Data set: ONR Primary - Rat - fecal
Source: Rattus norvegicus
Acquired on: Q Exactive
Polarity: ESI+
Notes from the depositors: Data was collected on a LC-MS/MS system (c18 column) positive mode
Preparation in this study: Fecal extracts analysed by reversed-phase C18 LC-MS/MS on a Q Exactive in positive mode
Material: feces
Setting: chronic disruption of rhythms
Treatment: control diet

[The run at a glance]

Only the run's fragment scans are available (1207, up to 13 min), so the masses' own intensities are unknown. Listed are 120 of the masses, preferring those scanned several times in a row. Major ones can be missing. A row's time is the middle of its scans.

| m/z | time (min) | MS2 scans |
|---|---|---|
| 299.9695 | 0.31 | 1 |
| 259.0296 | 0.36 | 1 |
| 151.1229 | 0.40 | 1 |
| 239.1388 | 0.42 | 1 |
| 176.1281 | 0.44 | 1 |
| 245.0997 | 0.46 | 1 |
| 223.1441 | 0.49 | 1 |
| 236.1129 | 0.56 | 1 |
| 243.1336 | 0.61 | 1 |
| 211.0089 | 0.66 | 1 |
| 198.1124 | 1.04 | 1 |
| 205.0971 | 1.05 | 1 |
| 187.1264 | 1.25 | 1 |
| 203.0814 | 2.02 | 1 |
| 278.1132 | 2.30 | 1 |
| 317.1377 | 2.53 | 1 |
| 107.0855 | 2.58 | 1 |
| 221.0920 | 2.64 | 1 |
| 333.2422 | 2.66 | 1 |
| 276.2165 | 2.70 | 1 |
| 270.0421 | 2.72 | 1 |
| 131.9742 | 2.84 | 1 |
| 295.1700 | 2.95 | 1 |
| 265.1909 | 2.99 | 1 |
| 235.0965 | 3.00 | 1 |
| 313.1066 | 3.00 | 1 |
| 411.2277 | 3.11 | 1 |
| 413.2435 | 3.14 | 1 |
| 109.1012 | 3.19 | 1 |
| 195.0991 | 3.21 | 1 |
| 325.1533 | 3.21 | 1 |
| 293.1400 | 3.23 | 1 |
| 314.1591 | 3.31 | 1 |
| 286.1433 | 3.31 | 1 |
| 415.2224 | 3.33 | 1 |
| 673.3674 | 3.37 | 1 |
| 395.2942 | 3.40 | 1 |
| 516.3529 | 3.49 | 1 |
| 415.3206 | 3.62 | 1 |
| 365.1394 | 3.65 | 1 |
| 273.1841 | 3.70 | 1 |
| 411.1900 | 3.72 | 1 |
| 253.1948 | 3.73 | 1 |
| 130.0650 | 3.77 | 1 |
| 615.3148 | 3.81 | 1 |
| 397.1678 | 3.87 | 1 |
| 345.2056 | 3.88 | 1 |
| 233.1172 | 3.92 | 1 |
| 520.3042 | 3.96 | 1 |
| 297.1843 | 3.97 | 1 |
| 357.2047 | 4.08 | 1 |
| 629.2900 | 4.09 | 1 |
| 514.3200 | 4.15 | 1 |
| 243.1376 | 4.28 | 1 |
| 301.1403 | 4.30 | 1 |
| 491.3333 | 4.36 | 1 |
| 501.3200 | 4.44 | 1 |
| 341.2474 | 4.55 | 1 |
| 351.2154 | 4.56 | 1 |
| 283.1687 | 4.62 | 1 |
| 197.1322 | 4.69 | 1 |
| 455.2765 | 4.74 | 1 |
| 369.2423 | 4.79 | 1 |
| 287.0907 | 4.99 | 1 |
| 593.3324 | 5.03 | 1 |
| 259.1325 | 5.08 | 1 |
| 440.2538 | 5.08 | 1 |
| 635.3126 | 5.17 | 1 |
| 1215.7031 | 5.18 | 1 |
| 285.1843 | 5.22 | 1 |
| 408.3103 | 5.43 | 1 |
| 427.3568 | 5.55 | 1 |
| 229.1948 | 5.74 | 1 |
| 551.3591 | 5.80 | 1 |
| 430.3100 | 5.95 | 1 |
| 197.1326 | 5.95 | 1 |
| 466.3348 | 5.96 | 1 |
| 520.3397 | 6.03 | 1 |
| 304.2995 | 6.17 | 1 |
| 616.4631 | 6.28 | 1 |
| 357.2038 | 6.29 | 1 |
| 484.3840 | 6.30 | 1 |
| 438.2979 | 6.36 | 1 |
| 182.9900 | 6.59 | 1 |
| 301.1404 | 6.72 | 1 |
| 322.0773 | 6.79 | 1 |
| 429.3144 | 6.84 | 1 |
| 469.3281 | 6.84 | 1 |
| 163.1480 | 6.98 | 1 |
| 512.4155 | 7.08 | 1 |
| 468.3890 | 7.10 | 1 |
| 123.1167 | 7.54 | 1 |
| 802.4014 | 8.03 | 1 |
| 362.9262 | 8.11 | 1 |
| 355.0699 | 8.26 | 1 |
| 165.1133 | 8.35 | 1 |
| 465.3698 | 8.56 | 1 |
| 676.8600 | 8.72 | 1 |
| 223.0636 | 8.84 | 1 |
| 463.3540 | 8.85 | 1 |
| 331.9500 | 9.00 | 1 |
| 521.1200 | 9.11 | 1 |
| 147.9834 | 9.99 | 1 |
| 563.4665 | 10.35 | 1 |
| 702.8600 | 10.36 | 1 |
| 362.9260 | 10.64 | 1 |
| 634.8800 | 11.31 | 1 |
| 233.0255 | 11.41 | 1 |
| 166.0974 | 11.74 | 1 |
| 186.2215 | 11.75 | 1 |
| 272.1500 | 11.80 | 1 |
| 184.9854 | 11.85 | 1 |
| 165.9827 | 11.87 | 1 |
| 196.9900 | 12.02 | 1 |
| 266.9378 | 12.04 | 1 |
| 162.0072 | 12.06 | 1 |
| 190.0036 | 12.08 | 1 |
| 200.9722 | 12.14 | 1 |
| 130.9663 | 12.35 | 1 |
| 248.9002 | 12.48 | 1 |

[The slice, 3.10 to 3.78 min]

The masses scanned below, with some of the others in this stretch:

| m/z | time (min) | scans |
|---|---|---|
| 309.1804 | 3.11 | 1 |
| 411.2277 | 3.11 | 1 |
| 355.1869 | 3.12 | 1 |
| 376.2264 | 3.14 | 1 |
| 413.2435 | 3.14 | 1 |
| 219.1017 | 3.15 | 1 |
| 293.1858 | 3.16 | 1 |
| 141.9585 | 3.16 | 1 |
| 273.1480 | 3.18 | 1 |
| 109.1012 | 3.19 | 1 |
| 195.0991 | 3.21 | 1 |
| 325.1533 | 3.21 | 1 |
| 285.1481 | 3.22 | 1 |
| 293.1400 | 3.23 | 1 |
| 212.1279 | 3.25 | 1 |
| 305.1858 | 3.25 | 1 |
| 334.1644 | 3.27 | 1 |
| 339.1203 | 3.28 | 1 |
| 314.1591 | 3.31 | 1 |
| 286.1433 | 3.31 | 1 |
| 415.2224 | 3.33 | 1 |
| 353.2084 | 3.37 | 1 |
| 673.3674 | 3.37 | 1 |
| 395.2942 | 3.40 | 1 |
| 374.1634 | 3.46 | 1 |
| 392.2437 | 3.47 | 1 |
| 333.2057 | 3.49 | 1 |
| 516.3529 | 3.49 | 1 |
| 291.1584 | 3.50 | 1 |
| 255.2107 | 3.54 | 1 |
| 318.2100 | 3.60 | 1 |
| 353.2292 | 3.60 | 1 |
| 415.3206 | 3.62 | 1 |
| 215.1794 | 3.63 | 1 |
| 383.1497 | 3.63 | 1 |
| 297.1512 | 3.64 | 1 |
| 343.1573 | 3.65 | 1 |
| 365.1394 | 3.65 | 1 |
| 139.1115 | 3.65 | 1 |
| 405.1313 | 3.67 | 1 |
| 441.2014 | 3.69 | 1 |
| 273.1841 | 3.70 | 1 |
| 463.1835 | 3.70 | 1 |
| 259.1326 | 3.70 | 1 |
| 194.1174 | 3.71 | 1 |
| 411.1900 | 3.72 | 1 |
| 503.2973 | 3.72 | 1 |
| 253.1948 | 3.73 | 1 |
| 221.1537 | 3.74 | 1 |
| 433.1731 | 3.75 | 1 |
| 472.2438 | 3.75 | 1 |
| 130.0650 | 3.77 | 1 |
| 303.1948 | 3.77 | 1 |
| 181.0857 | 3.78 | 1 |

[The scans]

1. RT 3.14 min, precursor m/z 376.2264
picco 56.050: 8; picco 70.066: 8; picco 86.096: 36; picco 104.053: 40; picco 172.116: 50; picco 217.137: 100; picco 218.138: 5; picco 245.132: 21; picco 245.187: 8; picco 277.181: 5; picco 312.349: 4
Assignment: C17H34N3O4S+; most likely C17H33N3O4S as [M+H]+. No structure assigned. Confidence 0.99. Likely class: Carboxylic acids and derivatives.
Assigned peaks: m/z 245.187 C12H25N2O3+ | m/z 245.132 C11H21N2O2S+ | m/z 217.137 C10H21N2OS+ | m/z 172.116 C9H18NS+ | m/z 104.053 C4H10NS+ | m/z 86.096 C5H12N+ | m/z 70.066 C4H8N+ | m/z 56.050 C3H6N+

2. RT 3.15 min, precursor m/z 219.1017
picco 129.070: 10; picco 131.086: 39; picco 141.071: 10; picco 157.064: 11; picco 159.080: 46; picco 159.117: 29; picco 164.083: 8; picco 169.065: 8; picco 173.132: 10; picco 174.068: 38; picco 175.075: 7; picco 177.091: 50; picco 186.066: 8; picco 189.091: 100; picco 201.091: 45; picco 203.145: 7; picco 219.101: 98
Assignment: Ion formula C13H15O3+; adduct and structure open. Confidence 1.00.
Assigned peaks: m/z 219.101 C13H15O3+ precursor | m/z 201.091 C13H13O2+ | m/z 189.091 C12H13O2+ | m/z 177.091 C11H13O2+ | m/z 175.075 C11H11O2+ | m/z 174.068 C11H10O2+• | m/z 169.065 C12H9O+ | m/z 159.080 C11H11O+ | m/z 157.064 C11H9O+ | m/z 141.071 C11H9+ | m/z 131.086 C10H11+ | m/z 129.070 C10H9+

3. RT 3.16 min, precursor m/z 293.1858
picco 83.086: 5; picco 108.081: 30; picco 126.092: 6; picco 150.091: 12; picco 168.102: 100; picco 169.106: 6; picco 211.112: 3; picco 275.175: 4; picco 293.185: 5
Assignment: Ion formula C16H25N2O3+; adduct and structure open. Possibly formed in the source. Confidence 0.98.
Assigned peaks: m/z 293.185 C16H25N2O3+ precursor | m/z 168.102 C9H14NO2+ | m/z 150.091 C9H12NO+ | m/z 126.092 C7H12NO+ | m/z 108.081 C7H10N+ | m/z 83.086 C6H11+

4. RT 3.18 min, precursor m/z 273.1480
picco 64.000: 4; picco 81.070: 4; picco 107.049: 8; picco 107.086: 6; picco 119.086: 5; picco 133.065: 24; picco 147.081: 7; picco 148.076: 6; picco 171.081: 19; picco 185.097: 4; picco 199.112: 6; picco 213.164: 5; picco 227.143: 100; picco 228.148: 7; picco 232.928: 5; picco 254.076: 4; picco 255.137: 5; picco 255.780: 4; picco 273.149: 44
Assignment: Ion formula C17H21O3+; adduct and structure open. Confidence 1.00.
Assigned peaks: m/z 273.149 C17H21O3+ precursor | m/z 255.137 C17H19O2+ | m/z 227.143 C16H19O+ | m/z 199.112 C14H15O+ | m/z 185.097 C13H13O+ | m/z 171.081 C12H11O+ | m/z 147.081 C10H11O+ | m/z 133.065 C9H9O+ | m/z 119.086 C9H11+ | m/z 107.086 C8H11+ | m/z 107.049 C7H7O+ | m/z 81.070 C6H9+

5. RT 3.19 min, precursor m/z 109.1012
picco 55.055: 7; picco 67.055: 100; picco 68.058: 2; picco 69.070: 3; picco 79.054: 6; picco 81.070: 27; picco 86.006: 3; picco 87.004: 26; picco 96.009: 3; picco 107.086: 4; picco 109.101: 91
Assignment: Ion formula C8H13+; adduct and structure open. Confidence 1.00.
Assigned peaks: m/z 109.101 C8H13+ precursor | m/z 81.070 C6H9+ | m/z 79.054 C6H7+ | m/z 67.055 C5H7+ | m/z 55.055 C4H7+

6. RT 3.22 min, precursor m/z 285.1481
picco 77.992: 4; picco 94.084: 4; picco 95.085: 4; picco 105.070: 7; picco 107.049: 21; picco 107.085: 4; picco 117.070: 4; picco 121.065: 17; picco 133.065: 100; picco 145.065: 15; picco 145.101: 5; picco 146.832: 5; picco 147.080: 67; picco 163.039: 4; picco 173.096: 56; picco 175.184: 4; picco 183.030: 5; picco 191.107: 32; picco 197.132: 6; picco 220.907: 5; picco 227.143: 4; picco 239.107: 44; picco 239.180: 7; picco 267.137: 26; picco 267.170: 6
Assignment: Ion formula C18H21O3+; adduct and structure open. Confidence 1.00.
Assigned peaks: m/z 267.137 C18H19O2+ | m/z 239.107 C16H15O2+ | m/z 191.107 C12H15O2+ | m/z 173.096 C12H13O+ | m/z 163.039 C9H7O3+ | m/z 147.080 C10H11O+ | m/z 145.101 C11H13+ | m/z 145.065 C10H9O+ | m/z 133.065 C9H9O+ | m/z 121.065 C8H9O+ | m/z 117.070 C9H9+ | m/z 107.085 C8H11+ | m/z 107.049 C7H7O+ | m/z 105.070 C8H9+

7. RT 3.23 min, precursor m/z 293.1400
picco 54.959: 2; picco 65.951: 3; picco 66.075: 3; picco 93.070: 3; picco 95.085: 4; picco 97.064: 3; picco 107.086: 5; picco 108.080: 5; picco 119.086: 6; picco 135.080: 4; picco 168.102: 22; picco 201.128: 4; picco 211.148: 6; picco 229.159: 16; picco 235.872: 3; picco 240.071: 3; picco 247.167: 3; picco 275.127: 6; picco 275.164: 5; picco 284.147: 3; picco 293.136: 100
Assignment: By mass alone: 135.080 C9H11O+, 119.086 C9H11+, 108.080 C7H10N+, 107.086 C8H11+, 95.085 C7H11+, 93.070 C7H9+. No formula scored well. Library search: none.

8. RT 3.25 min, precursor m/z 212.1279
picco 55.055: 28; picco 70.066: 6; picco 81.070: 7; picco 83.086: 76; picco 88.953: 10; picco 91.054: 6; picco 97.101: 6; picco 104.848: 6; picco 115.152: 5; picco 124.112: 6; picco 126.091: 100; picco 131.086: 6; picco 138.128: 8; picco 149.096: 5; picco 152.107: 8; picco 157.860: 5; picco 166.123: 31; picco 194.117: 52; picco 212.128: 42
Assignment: C11H18NO3+; most likely C11H17NO3 as [M+H]+. No structure assigned. Confidence 0.84.
Assigned peaks: m/z 212.128 C11H18NO3+ precursor | m/z 194.117 C11H16NO2+ | m/z 166.123 C10H16NO+ | m/z 152.107 C9H14NO+ | m/z 149.096 C10H13O+ | m/z 138.128 C9H16N+ | m/z 131.086 C10H11+ | m/z 126.091 C7H12NO+ | m/z 124.112 C8H14N+ | m/z 97.101 C7H13+ | m/z 91.054 C7H7+ | m/z 83.086 C6H11+ | m/z 81.070 C6H9+ | m/z 70.066 C4H8N+ | m/z 55.055 C4H7+

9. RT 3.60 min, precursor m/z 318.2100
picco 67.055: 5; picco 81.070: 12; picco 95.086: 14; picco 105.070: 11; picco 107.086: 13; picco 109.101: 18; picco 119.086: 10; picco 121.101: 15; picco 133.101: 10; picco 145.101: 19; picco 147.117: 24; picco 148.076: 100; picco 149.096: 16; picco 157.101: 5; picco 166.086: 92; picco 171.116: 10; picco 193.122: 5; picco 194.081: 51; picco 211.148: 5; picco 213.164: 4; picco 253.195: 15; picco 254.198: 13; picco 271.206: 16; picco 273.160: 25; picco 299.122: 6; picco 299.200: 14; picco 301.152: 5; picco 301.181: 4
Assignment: By mass alone: 109.101 C8H13+, 107.086 C8H11+, 105.070 C8H9+, 95.086 C7H11+, 81.070 C6H9+. No formula scored well. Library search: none.

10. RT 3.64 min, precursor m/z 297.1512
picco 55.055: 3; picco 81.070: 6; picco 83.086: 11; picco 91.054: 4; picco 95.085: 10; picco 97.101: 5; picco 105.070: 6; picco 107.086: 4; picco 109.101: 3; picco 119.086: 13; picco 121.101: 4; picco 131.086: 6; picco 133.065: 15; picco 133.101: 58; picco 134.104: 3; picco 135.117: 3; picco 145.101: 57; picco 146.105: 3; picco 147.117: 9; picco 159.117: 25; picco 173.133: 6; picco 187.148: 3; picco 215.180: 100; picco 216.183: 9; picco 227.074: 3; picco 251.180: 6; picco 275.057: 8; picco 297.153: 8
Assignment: Tentative formulas, best first: C16H25O3S+ 0.50. If C16H25O3S+: assigned product ions: 215.180 C16H23+, 173.133 C13H17+, 159.117 C12H15+, 147.117 C11H15+, 145.101 C11H13+, 133.101 C10H13+, 133.065 C9H9O+, 131.086 C10H11+, 121.101 C9H13+, 119.086 C9H11+, 107.086 C8H11+, 105.070 C8H9+, 97.101 C7H13+, 95.085 C7H11+, 83.086 C6H11+, 81.070 C6H9+. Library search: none.

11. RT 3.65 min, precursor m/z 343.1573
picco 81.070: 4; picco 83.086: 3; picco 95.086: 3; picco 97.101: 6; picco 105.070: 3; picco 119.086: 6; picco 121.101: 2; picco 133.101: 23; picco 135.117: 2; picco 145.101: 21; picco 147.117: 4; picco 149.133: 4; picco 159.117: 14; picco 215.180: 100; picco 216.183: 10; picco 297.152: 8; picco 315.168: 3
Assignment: C17H27O5S+; most likely C17H26O5S as [M+H]+. No structure assigned. Another ion of the same compound would help confirm this. Confidence 0.90.
Assigned peaks: m/z 297.152 C16H25O3S+ | m/z 215.180 C16H23+ | m/z 159.117 C12H15+ | m/z 145.101 C11H13+ | m/z 133.101 C10H13+ | m/z 119.086 C9H11+ | m/z 97.101 C7H13+

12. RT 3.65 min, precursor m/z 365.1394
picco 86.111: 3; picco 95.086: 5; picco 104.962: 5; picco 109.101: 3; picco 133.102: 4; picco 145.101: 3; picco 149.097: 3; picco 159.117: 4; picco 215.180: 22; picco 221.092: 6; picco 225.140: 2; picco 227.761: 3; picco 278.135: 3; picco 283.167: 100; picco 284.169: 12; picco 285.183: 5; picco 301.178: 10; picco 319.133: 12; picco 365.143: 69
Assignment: Appears at about the same time as scan 11, and the two masses fit one molecule, C17H26O5S, as [M+H]+ there and [M+Na]+ here. Without that clue: Losses from the precursor: CH2O2 to 319.133. No formula scored well. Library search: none.

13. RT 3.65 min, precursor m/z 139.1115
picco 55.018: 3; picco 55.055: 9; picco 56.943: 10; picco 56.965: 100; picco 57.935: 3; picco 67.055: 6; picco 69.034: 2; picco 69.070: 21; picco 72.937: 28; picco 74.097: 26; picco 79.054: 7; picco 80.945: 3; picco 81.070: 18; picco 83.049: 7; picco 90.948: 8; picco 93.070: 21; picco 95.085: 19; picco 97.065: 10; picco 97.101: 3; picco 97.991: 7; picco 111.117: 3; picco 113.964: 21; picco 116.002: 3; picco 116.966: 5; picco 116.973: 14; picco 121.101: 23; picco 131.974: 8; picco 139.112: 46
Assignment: Ion formula C9H15O+; adduct and structure open. Much of the strong signal is not assigned to this ion.

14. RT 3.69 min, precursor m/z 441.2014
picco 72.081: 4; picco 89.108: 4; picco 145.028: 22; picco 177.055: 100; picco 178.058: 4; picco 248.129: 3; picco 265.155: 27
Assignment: Formula C24H28N2O6, ion [M+H]+. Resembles Diferuloyl putrescine (COc1cc(C=CC(=O)NCCCCNC(=O)C=Cc2ccc(O)c(OC)c2)ccc1O) but not peak for peak; possibly an isomer.
Assigned peaks: m/z 265.155 C14H21N2O3+ | m/z 248.129 C14H18NO3+ | m/z 177.055 C10H9O3+ | m/z 145.028 C9H5O2+

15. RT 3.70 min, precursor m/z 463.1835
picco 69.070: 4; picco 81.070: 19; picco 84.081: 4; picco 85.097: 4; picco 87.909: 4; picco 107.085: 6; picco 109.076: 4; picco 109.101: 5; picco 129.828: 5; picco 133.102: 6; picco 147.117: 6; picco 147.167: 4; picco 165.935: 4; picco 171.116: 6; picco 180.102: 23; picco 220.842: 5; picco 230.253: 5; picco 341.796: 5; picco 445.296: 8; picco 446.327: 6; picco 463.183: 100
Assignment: Elutes with scan 14, and together they fit one molecule, C24H28N2O6, as [M+H]+ there and [M+Na]+ here. So this ion is probably C24H28N2NaO6+.
Assigned peaks: m/z 463.183 C24H28N2NaO6+ precursor | m/z 180.102 C10H14NO2+ | m/z 171.116 C13H15+ | m/z 147.117 C11H15+ | m/z 133.102 C10H13+ | m/z 109.101 C8H13+ | m/z 109.076 C6H9N2+ | m/z 107.085 C8H11+ | m/z 84.081 C5H10N+ | m/z 81.070 C6H9+ | m/z 69.070 C5H9+

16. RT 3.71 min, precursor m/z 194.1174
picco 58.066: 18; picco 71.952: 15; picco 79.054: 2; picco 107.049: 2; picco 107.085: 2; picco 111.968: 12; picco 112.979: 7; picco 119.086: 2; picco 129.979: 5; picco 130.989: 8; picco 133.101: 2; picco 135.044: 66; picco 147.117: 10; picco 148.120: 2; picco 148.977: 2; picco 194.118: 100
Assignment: C11H16NO2+; most likely C11H16NO2 as [M]+. No structure assigned. Confidence 0.79.
Assigned peaks: m/z 194.118 C11H16NO2+ precursor | m/z 135.044 C8H7O2+ | m/z 58.066 C3H8N+
Ranked candidates for C11H16NO2 [M]+: 0.48 (4-carboxyphenyl)methyl-trimethylazanium, C[N+](C)(C)Cc1ccc(C(=O)O)cc1 | 0.03 (3-carboxyphenyl)methyl-trimethylazanium, C[N+](C)(C)Cc1cccc(C(=O)O)c1 | 0.49 none of these

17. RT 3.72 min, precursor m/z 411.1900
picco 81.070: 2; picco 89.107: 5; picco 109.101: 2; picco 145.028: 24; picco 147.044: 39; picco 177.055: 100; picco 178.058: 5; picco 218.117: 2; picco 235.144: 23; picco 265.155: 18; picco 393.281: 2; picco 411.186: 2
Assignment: Likely COc1cc(C=CC(=O)NCCCCNC(=O)C=Cc2ccc(O)cc2)ccc1O (C23H26N2O5, [M+H]+). Confidence 0.72.
Assigned peaks: m/z 265.155 C14H21N2O3+ | m/z 235.144 C13H19N2O2+ (*NCCCCNC(=O)C=Cc1ccc(O)cc1) | m/z 177.055 C10H9O3+ feruloyl acylium | m/z 147.044 C9H7O2+ coumaroyl acylium | m/z 145.028 C9H5O2+ | m/z 89.107 C4H13N2+
Ranked candidates for C23H26N2O5 [M+H]+: 0.72 COc1cc(C=CC(=O)NCCCCNC(=O)C=Cc2ccc(O)cc2)ccc1O | 0.04 Coumaroyl feruloylputrescine, COc1cc(C=CC(=O)N(CCCCN)C(=O)C=Cc2ccc(O)cc2)ccc1O | 0.24 none of these

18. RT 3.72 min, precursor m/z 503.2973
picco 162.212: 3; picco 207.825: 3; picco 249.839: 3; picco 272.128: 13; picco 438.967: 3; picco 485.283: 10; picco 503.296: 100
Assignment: Tentative composition C27H44NaO7+.

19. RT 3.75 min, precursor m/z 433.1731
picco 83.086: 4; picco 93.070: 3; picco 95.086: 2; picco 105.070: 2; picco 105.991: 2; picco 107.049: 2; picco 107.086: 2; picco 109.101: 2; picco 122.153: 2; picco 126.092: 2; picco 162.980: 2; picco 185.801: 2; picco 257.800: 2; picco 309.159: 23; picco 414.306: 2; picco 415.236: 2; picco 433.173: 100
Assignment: Elutes with scan 17, and together they fit one molecule, C23H26N2O5, as [M+H]+ there and [M+Na]+ here. That would make the ion C23H26N2NaO5+.
Assigned peaks: m/z 433.173 C23H26N2NaO5+ precursor | m/z 309.159 C19H21N2O2+ | m/z 126.092 C7H12NO+ | m/z 109.101 C8H13+ | m/z 107.086 C8H11+ | m/z 107.049 C7H7O+ | m/z 105.991 C3HNNaO2+ | m/z 105.070 C8H9+ | m/z 95.086 C7H11+ | m/z 93.070 C7H9+ | m/z 83.086 C6H11+

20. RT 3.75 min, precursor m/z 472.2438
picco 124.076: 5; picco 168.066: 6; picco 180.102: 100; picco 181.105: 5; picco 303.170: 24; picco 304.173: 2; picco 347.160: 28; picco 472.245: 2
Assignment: Ion formula C25H34N3O6+; adduct and structure open. A better scan would help confirm this. Confidence 0.92.
Assigned peaks: m/z 472.245 C25H34N3O6+ precursor | m/z 347.160 C18H23N2O5+ | m/z 303.170 C17H23N2O3+ | m/z 180.102 C10H14NO2+ | m/z 168.066 C8H10NO3+ | m/z 124.076 C7H10NO+

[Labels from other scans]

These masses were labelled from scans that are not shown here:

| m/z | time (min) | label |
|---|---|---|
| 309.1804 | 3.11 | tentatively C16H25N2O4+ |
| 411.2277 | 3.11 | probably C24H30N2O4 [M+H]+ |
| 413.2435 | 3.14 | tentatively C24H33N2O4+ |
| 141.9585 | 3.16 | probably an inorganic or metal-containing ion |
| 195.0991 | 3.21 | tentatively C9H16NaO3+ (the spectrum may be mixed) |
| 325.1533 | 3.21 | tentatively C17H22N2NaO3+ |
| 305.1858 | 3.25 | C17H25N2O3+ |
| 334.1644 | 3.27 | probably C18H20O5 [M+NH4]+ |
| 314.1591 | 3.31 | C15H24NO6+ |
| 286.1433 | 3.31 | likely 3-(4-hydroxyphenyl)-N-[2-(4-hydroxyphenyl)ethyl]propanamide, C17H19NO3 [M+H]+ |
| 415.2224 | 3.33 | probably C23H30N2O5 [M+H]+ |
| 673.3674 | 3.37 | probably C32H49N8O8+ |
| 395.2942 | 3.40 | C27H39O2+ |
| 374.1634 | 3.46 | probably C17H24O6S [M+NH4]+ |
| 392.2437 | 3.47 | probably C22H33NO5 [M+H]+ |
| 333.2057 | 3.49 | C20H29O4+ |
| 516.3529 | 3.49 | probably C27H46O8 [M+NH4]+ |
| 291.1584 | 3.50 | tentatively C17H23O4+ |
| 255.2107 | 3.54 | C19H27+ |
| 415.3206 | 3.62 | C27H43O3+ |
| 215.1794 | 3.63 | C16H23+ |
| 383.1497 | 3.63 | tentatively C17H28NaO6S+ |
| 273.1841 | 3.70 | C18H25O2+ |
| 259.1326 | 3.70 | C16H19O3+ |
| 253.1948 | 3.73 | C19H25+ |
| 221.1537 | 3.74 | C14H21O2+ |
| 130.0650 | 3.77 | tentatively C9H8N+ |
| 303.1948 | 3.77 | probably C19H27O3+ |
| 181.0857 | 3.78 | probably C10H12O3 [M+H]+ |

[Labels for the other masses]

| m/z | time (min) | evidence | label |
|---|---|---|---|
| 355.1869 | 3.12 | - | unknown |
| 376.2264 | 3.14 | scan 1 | probably C17H33N3O4S [M+H]+ |
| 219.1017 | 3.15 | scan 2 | C13H15O3+ |
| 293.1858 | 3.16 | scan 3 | C16H25N2O3+ |
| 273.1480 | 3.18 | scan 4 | C17H21O3+ |
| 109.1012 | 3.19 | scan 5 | C8H13+ |
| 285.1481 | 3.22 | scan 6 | C18H21O3+ |
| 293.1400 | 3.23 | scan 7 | unknown |
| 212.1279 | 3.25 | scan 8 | probably C11H17NO3 [M+H]+ |
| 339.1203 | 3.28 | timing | probably [M+Na]+ of the molecule that gives 334.1644 (C18H20O5) |
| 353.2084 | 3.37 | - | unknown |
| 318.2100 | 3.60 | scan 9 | unknown |
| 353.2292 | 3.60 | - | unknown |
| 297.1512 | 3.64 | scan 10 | unknown |
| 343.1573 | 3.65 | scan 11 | probably C17H26O5S [M+H]+ |
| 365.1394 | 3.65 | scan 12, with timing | probably [M+Na]+ of the molecule that gives 343.1573 (C17H26O5S) |
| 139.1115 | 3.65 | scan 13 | probably C9H15O+ (the spectrum may be mixed) |
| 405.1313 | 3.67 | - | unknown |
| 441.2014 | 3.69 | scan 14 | tentatively Diferuloyl putrescine or an isomer, C24H28N2O6 [M+H]+ |
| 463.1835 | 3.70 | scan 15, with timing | probably [M+Na]+ of the molecule that gives 441.2014 (tentatively Diferuloyl putrescine or an isomer) |
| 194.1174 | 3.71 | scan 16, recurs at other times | probably C11H16NO2 [M]+ (perhaps background, or a peak's tail) |
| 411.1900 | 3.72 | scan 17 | likely COc1cc(C=CC(=O)NCCCCNC(=O)C=Cc2ccc(O)cc2)ccc1O, C23H26N2O5 [M+H]+ |
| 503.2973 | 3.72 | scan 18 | tentatively C27H44NaO7+ |
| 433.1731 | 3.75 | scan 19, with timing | probably [M+Na]+ of the molecule that gives 411.1900 (C23H26N2O5) |
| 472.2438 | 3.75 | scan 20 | probably C25H34N3O6+ |

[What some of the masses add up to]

- At 3.27 min, 2 masses probably come from one molecule, C18H20O5: 334.1644 [M+NH4]+ and 339.1203 [M+Na]+.
- At 3.65 min, 2 masses probably come from one molecule, C17H26O5S: 343.1573 [M+H]+ and 365.1394 [M+Na]+.
- At 3.69 min, 2 masses probably come from one molecule, tentatively Diferuloyl putrescine or an isomer (C24H28N2O6): 441.2014 [M+H]+ and 463.1835 [M+Na]+.
- At 3.72 min, 2 masses probably come from one molecule, likely COc1cc(C=CC(=O)NCCCCNC(=O)C=Cc2ccc(O)cc2)ccc1O (C23H26N2O5): 411.1900 [M+H]+ and 433.1731 [M+Na]+.